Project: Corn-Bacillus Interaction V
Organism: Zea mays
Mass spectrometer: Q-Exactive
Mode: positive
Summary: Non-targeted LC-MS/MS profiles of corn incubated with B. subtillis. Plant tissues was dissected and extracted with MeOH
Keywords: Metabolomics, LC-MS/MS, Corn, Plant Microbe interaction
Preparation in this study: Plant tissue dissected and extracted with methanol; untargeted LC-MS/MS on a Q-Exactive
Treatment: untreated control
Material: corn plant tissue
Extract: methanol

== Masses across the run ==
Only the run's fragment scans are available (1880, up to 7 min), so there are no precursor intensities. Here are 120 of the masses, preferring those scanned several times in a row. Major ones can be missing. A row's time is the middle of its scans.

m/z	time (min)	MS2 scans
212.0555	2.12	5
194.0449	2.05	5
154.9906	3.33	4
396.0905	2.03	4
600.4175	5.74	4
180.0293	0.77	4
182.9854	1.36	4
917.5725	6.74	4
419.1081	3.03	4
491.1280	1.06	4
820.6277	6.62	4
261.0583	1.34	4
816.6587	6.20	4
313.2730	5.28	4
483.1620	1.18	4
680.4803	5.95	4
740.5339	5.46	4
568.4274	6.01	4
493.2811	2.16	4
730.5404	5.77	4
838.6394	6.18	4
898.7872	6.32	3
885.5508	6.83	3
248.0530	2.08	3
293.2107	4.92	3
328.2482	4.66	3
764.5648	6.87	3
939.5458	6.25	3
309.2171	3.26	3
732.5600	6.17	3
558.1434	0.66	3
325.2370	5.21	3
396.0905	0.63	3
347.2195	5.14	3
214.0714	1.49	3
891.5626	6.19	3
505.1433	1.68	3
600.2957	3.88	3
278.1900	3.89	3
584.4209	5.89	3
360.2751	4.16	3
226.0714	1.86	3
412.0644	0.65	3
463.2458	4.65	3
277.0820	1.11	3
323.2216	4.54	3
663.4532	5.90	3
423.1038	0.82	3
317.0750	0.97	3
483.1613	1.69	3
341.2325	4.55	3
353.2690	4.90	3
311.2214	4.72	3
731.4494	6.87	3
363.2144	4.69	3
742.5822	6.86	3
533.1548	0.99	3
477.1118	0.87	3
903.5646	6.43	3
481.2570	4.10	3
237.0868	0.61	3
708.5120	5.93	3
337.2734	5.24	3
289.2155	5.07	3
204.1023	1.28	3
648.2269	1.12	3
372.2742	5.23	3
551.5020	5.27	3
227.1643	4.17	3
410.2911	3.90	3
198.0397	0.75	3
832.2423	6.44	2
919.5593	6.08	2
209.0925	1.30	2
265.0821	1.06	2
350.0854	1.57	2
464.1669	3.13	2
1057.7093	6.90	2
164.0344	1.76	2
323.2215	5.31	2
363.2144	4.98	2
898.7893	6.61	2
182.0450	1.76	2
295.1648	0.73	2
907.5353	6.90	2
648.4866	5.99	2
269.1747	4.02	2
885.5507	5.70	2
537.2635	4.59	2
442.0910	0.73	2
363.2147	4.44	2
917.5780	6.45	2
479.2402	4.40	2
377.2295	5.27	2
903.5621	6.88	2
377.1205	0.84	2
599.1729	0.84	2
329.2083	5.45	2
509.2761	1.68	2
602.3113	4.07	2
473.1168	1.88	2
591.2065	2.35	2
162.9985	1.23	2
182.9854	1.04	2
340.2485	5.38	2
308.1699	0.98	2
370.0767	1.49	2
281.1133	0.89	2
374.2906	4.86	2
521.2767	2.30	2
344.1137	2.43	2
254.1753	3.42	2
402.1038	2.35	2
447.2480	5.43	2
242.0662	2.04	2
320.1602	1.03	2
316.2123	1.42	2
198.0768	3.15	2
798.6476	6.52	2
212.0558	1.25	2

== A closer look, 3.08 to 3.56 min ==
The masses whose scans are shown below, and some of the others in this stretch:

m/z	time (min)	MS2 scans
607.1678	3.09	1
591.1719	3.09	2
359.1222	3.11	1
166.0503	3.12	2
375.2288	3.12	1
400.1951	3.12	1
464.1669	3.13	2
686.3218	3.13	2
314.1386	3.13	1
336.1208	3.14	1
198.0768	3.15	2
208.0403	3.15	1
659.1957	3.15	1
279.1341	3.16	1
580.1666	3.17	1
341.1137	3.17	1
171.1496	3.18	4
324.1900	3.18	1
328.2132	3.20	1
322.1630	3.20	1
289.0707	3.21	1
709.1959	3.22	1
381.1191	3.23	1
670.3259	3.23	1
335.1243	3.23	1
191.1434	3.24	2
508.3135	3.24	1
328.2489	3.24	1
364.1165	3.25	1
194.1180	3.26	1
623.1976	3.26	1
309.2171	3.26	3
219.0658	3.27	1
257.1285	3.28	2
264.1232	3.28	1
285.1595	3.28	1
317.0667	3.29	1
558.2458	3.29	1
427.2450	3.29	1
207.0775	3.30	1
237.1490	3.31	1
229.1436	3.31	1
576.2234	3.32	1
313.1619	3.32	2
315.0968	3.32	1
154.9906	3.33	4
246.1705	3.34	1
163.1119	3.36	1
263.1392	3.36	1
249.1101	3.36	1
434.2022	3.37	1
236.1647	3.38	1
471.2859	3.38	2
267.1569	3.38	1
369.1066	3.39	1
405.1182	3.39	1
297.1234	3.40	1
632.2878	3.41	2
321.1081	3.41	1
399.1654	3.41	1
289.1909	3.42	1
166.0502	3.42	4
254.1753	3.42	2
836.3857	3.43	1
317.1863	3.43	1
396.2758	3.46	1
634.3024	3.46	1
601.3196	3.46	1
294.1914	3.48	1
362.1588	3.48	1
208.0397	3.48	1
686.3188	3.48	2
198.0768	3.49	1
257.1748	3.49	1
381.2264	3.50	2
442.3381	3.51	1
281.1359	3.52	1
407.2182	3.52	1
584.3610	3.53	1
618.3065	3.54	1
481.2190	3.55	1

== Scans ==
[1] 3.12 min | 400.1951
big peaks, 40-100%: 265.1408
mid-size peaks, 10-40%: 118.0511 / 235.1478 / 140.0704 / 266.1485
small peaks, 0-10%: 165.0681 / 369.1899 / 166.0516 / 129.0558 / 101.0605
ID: Fragments with one fitting formula: 101.0605 C5H9O2+. No confident formula. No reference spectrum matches.

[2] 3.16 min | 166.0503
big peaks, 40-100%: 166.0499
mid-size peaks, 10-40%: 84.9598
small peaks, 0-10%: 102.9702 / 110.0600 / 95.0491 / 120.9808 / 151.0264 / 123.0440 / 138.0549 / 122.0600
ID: Likely calcium adduct ion: CaC2H12N3O3+. Estimated probability 0.59.

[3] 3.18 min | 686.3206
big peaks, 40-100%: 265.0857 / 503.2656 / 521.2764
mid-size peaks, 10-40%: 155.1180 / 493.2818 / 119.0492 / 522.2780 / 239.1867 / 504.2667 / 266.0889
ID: No confident formula. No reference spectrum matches.

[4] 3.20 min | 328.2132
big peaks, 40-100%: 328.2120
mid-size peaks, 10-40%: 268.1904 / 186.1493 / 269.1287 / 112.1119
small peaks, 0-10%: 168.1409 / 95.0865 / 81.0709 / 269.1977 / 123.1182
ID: Composition C17H30NO5+; not identified further. A better scan would help confirm this. Estimated probability 0.93.
Peak formulas, by exact mass:
- 81.0709 = C6H9+
- 95.0865 = C7H11+
- 112.1119 = C7H14N+
- 186.1493 = C10H20NO2+
- 268.1904 = C15H26NO3+
- 328.2120 = C17H30NO5+ (precursor)

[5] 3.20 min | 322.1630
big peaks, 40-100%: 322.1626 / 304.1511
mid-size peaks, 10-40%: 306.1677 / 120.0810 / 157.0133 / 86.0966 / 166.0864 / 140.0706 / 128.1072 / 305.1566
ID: Tentative composition C15H25NNaO5+. Estimated probability 0.51.
Peak formulas, by exact mass:
- 86.0966 = C5H12N+
- 120.0810 = C8H10N+
- 128.1072 = C7H14NO+
- 140.0706 = C7H10NO2+
- 157.0133 = C6H5O5+
- 166.0864 = C9H12NO2+
- 304.1511 = C15H23NNaO4+
- 322.1626 = C15H25NNaO5+ (precursor)

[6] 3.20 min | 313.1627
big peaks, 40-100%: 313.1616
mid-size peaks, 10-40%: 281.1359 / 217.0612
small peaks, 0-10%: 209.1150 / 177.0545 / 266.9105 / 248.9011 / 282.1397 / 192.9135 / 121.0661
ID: C14H26NaO6+; most likely C14H26O6 as [M+Na]+. No structure assigned.

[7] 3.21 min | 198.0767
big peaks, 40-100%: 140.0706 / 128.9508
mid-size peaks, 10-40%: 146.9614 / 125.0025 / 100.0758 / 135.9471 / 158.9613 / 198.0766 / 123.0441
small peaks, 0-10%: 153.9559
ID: Tentative composition C9H12NO4+. This spectrum alone may not be enough to confirm it. Estimated probability 0.73.
Peak formulas, by exact mass:
- 100.0758 = C5H10NO+
- 123.0441 = C7H7O2+
- 140.0706 = C7H10NO2+
- 198.0766 = C9H12NO4+ (precursor)
Chance of each structure for C9H11NO4 [M+H]+:
- 2-hydroxy-N-(2-hydroxy-4-methoxyphenyl)acetamide, COc1ccc(NC(=O)CO)c(O)c1: 0.11
- something else: 0.89

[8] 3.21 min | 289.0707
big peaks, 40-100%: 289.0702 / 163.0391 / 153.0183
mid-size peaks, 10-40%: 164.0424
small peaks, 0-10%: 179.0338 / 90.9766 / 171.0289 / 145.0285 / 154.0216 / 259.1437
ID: Level 2: Eriodictyol | C15H12O6 | [M+H]+ | O=C1CC(c2ccc(O)c(O)c2)Oc2cc(O)cc(O)c21 Alternative with the same formula: 3-(3,4-Dihydroxyphenyl)-1-(2,4,6-trihydroxyphenyl)prop-2-en-1-one (O=C(C=Cc1ccc(O)c(O)c1)c1c(O)cc(O)cc1O). (Flavonoids).
Peak formulas, by exact mass:
- 145.0285 = C9H5O2+
- 153.0183 = C7H5O4+
- 163.0391 = C9H7O3+
- 171.0289 = C7H7O5+
- 179.0338 = C9H7O4+
- 289.0702 = C15H13O6+ (precursor)

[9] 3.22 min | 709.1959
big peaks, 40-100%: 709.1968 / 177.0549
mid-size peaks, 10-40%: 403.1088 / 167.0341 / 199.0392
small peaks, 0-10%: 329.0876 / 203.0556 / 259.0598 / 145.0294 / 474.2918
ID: C30H38NaO18+; most likely C30H38O18 as [M+Na]+. No structure assigned. Estimated probability 0.90. Class: Carboxylic acids and derivatives. A better scan would help confirm this.
Peak formulas, by exact mass:
- 145.0294 = C9H5O2+
- 167.0341 = C8H7O4+
- 177.0549 = C10H9O3+
- 199.0392 = C12H7O3+
- 203.0556 = C8H11O6+
- 259.0598 = C14H11O5+
- 329.0876 = C14H17O9+
- 403.1088 = C13H23O14+
- 709.1968 = C30H38NaO18+ (precursor)
Chance of each structure for C30H38O18 [M+Na]+:
- COc1cc(C=CC(=O)OC2C(O)C(CO)OC2(COC(C)=O)OC2OC(COC(C)=O)C(O)C(OC(C)=O)C2OC(C)=O)ccc1O: 0.15
- COc1cc(C=CC(=O)OCC2OC(COC(C)=O)(OC3OC(COC(C)=O)C(OC(C)=O)C(O)C3OC(C)=O)C(O)C2O)ccc1O: 0.14
- something else: 0.71

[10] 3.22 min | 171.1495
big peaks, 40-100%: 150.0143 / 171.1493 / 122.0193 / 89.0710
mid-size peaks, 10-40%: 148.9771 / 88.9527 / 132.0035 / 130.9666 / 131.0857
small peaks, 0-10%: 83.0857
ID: Tentative composition C9H19N2O+. This spectrum alone may not be enough to confirm it. Some main peaks are unassigned, so the spectrum may be mixed.

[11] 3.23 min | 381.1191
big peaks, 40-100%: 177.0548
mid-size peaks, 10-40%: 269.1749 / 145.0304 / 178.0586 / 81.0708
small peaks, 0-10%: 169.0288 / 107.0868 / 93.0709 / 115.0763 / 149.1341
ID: Tentative composition C18H21O9+. Estimated probability 0.90. Class: Cinnamic acids and derivatives. A better scan would help confirm this.
Peak formulas, by exact mass:
- 81.0708 = C6H9+
- 93.0709 = C7H9+
- 115.0763 = C6H11O2+
- 177.0548 = C10H9O3+
Chance of each structure for C18H22O10 [M+H-H2O]+:
- COc1cc(C=CC(=O)OCC2OC(O)C(O)C(OC(C)=O)C2O)ccc1O (in silico): 0.07
- COc1cc(C=CC(=O)OC2C(O)OC(CO)C(O)C2OC(C)=O)ccc1O: 0.04
- something else: 0.89

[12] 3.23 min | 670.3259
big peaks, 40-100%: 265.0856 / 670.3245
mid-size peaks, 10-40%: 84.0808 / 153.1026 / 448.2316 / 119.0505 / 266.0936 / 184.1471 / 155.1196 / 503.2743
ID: Fragments with one fitting formula: 153.1026 C8H13N2O+, 84.0808 C5H10N+. Commonly read as 84.0808 (lysine or pipecolate immonium), though other structures fit. No confident formula. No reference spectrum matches.

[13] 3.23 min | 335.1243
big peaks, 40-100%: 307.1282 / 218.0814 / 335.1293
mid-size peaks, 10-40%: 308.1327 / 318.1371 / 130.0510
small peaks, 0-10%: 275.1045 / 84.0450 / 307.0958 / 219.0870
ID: Tentative composition C16H19N2O6+. This ion alone may not settle the call. Estimated probability 0.61.
Peak formulas, by exact mass:
- 84.0450 = C4H6NO+
- 218.0814 = C12H12NO3+
- 275.1045 = C14H15N2O4+
- 307.1282 = C15H19N2O5+

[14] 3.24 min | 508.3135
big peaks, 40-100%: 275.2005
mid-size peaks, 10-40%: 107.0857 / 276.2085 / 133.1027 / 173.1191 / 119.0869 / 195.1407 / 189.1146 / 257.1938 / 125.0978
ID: Fragments with one fitting formula: 107.0857 C8H11+. No confident formula. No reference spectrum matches.

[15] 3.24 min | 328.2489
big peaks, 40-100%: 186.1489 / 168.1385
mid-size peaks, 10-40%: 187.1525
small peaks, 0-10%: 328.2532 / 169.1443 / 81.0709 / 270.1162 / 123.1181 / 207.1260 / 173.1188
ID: C18H34NO4+; most likely C18H33NO4 as [M+H]+. No structure assigned. Estimated probability 0.72.
Peak formulas, by exact mass:
- 81.0709 = C6H9+
- 168.1385 = C10H18NO+
- 186.1489 = C10H20NO2+

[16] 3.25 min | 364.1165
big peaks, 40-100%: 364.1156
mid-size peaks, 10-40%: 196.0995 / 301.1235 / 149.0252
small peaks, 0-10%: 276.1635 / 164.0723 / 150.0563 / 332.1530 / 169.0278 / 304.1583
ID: No confident formula. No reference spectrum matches.

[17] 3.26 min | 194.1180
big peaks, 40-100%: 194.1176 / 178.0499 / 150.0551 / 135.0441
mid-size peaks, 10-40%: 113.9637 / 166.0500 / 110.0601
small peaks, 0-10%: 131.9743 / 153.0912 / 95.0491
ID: C11H16NO2+; most likely C11H15NO2 as [M+H]+. No structure assigned. Estimated probability 0.72.
Peak formulas, by exact mass:
- 95.0491 = C6H7O+
- 110.0601 = C6H8NO+
- 135.0441 = C8H7O2+
- 150.0551 = C8H8NO2+
- 153.0912 = C9H13O2+
- 194.1176 = C11H16NO2+ (precursor)

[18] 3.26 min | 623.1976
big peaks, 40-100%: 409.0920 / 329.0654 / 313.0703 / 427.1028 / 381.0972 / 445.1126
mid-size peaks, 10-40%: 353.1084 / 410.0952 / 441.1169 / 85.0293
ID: C29H35O15+; most likely C29H34O15 as [M+H]+. No structure assigned. Estimated probability 0.91. Class: Flavonoids.
Peak formulas, by exact mass:
- 85.0293 = C4H5O2+
- 313.0703 = C17H13O6+
- 329.0654 = C17H13O7+
- 353.1084 = C13H21O11+
- 381.0972 = C21H17O7+
- 427.1028 = C22H19O9+
- 441.1169 = C23H21O9+
- 445.1126 = C22H21O10+

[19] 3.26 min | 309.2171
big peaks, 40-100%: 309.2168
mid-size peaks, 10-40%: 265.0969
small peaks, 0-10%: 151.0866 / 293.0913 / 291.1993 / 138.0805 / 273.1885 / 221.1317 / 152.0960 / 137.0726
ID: Tentative composition C17H29N2O3+. A better scan would help confirm this.

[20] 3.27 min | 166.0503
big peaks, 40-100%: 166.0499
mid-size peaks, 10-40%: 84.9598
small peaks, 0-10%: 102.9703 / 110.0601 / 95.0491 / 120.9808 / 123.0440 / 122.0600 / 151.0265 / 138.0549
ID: Likely calcium adduct ion: CaC2H12N3O3+. Estimated probability 0.59.

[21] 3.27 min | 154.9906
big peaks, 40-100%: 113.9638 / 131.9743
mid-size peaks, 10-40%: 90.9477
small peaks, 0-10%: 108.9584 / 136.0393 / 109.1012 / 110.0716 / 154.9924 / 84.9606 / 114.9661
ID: Reads as inorganic or metal-containing ion. Estimated probability 0.80.

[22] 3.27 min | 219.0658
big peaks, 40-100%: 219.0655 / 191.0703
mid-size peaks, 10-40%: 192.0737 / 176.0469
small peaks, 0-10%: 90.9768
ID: C12H11O4+; most likely C12H10O4 as [M+H]+. No structure assigned. Estimated probability 0.97.
Peak formulas, by exact mass:
- 176.0469 = C10H8O3+•
- 191.0703 = C11H11O3+
- 219.0655 = C12H11O4+ (precursor)
Chance of each structure for C12H10O4 [M+H]+:
- 4-hydroxy-7-methoxy-3-methylnaphthalene-1,2-dione, COc1ccc2c(c1)C(=O)C(=O)C(C)=C2O: 0.09
- 5-hydroxy-2-methoxy-7-methylnaphthalene-1,4-dione, COC1=CC(=O)c2c(O)cc(C)cc2C1=O: 0.05
- 8-Hydroxy-2-methoxy-6-methyl-1,4-naphthoquinone, COC1=CC(=O)c2cc(C)cc(O)c2C1=O: 0.04
- something else: 0.82

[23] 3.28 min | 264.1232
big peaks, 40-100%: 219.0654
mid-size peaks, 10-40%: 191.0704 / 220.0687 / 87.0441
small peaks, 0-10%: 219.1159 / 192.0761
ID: Composition C14H18NO4+; not identified further. Estimated probability 0.99.
Peak formulas, by exact mass:
- 87.0441 = C4H7O2+
- 191.0704 = C11H11O3+
- 219.0654 = C12H11O4+

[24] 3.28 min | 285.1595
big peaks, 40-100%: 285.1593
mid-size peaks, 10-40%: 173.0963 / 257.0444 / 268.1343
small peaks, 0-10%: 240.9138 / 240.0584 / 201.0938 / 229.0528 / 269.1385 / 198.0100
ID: Tentative composition C17H21N2O2+.

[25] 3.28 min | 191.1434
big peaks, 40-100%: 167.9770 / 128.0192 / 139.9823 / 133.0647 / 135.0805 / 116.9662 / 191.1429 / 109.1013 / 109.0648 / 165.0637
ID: Composition C13H19O+; not identified further. A better scan would help confirm this. Some main peaks are unassigned, so the spectrum may be mixed.

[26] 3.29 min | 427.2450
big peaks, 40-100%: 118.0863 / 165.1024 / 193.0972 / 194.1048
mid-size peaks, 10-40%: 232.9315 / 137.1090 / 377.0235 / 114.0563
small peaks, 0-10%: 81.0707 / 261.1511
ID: Fragments with one fitting formula: 118.0863 C5H12NO2+, 81.0707 C6H9+. No confident formula. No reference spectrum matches.

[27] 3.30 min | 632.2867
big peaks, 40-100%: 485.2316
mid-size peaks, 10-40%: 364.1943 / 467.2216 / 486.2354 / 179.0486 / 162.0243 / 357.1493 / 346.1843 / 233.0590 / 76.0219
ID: C28H46N3O11S+; most likely C28H45N3O11S as [M+H]+. No structure assigned. Estimated probability 0.79. Class: Carboxylic acids and derivatives. A better scan would help confirm this.
Peak formulas, by exact mass:
- 76.0219 = C2H6NS+
- 162.0243 = C8H6N2S+•
- 364.1943 = C20H30NO3S+

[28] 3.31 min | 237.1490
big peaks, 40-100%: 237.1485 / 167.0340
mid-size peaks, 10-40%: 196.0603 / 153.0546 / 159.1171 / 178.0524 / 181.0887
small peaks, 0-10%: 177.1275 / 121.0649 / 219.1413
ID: Tentative composition C14H21O3+. A better scan would help confirm this.

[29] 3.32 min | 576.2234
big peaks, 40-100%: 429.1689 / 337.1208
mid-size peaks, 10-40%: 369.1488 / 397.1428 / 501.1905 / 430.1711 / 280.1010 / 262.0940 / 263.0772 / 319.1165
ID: Precursor loses C2H5NO2 to 501.1905. No confident formula. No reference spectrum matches.

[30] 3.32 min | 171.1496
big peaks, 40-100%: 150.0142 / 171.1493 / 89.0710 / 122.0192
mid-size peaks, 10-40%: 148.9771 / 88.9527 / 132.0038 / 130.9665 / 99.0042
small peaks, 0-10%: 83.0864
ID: Tentative composition C9H19N2O+. This spectrum alone may not be enough to confirm it. Some main peaks are unassigned, so the spectrum may be mixed.

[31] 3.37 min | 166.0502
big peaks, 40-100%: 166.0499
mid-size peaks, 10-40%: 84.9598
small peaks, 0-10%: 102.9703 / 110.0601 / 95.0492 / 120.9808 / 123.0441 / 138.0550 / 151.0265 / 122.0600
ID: Tentative composition C8H8NO3+. Possibly formed in the source.

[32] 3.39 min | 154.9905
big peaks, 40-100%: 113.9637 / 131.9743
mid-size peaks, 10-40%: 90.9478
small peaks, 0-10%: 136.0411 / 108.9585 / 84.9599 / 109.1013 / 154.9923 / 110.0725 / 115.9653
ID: Reads as inorganic or metal-containing ion. Estimated probability 0.80.

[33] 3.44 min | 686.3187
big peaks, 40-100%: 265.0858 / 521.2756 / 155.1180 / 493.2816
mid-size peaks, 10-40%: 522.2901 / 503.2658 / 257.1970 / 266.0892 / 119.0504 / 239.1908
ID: No confident formula. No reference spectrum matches.

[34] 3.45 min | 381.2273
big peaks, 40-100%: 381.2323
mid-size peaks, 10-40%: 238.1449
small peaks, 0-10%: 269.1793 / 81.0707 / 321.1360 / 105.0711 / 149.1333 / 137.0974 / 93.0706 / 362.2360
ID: Fragments with one fitting formula: 149.1333 C11H17+, 93.0706 C7H9+, 81.0707 C6H9+. No confident formula. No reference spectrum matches.

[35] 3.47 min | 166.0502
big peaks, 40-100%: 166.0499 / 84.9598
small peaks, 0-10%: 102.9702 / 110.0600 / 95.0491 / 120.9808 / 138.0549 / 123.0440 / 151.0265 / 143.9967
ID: Tentative composition C8H8NO3+. Possibly formed in the source.

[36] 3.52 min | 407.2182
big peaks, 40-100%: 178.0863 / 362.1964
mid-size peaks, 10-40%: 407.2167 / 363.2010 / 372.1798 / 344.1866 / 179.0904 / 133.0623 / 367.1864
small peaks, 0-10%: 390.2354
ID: Precursor loses H2O + NH3 to 372.1798, CH3NO to 362.1964. No confident formula. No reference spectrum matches.

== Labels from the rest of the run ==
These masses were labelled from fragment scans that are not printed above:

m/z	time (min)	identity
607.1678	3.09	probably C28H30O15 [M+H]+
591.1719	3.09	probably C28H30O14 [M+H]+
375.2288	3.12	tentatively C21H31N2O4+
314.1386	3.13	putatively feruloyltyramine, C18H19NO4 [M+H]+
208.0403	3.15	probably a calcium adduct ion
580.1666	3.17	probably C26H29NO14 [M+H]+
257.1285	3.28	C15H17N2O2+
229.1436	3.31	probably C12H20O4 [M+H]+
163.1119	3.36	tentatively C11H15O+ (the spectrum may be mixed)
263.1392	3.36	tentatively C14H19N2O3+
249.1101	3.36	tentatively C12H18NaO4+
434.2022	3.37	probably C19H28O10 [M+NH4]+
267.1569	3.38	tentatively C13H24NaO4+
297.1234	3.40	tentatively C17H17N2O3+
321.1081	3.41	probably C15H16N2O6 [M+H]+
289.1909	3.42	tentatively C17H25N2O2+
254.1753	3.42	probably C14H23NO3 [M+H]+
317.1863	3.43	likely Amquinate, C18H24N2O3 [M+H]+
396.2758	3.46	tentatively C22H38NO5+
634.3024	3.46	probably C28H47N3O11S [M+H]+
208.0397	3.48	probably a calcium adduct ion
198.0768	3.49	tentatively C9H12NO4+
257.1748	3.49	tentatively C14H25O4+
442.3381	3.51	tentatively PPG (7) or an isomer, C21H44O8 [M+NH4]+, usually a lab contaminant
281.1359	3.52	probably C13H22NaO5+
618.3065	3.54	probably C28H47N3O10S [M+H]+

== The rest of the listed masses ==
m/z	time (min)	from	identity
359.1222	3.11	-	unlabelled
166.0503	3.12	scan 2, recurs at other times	probably a calcium adduct ion (perhaps background, or a peak's tail)
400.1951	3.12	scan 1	unlabelled
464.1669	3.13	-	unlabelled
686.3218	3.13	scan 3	unlabelled
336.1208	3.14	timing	probably [M+Na]+ of the molecule that gives 314.1386 (putatively feruloyltyramine)
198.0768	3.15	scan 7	tentatively C9H12NO4+
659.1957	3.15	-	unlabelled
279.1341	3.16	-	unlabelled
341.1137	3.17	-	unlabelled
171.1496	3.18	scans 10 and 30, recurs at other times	tentatively C9H19N2O+ (the spectrum may be mixed) (perhaps background, or a peak's tail)
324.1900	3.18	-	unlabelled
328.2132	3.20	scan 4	probably C17H30NO5+
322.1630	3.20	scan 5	tentatively C15H25NNaO5+
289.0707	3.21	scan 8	putatively Eriodictyol or an isomer, C15H12O6 [M+H]+
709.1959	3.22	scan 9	probably C30H38O18 [M+Na]+
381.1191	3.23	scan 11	tentatively C18H21O9+
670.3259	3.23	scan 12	unlabelled
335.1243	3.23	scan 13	tentatively C16H19N2O6+
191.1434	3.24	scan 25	probably C13H19O+ (the spectrum may be mixed)
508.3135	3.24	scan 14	unlabelled
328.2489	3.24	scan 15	probably C18H33NO4 [M+H]+
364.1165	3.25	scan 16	unlabelled
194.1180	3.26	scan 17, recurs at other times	probably C11H15NO2 [M+H]+ (perhaps background, or a peak's tail)
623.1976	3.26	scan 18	probably C29H34O15 [M+H]+
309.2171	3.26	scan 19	tentatively C17H29N2O3+
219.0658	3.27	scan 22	probably C12H10O4 [M+H]+
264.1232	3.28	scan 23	C14H18NO4+
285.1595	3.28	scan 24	tentatively C17H21N2O2+
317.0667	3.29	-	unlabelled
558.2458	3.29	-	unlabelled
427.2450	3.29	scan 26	unlabelled
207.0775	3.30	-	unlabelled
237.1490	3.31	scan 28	tentatively C14H21O3+
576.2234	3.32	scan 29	unlabelled
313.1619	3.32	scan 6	probably C14H26O6 [M+Na]+
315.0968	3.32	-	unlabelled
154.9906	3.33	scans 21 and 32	probably an inorganic or metal-containing ion
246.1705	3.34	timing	probably [M+NH4]+ of the molecule that gives 229.1436 (C12H20O4)
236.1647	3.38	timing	probably [M+H-H2O]+ of the molecule that gives 254.1753 (C14H23NO3)
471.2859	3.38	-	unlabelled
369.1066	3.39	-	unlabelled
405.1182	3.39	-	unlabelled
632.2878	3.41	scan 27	probably C28H45N3O11S [M+H]+
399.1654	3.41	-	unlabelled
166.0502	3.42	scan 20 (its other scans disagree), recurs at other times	probably a calcium adduct ion (perhaps background, or a peak's tail)
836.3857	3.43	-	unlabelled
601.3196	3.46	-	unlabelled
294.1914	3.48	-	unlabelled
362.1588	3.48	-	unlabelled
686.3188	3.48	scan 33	unlabelled
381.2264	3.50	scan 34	unlabelled
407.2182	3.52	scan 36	unlabelled
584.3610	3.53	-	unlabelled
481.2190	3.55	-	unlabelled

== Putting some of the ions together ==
- At 3.13 min, 2 masses probably come from one molecule, putatively feruloyltyramine (C18H19NO4): 314.1386 [M+H]+ and 336.1208 [M+Na]+.
- At 3.31 min, 2 masses probably come from one molecule, C12H20O4: 229.1436 [M+H]+ and 246.1705 [M+NH4]+.
- At 3.42 min, 2 masses probably come from one molecule, C14H23NO3: 254.1753 [M+H]+ and 236.1647 [M+H-H2O]+.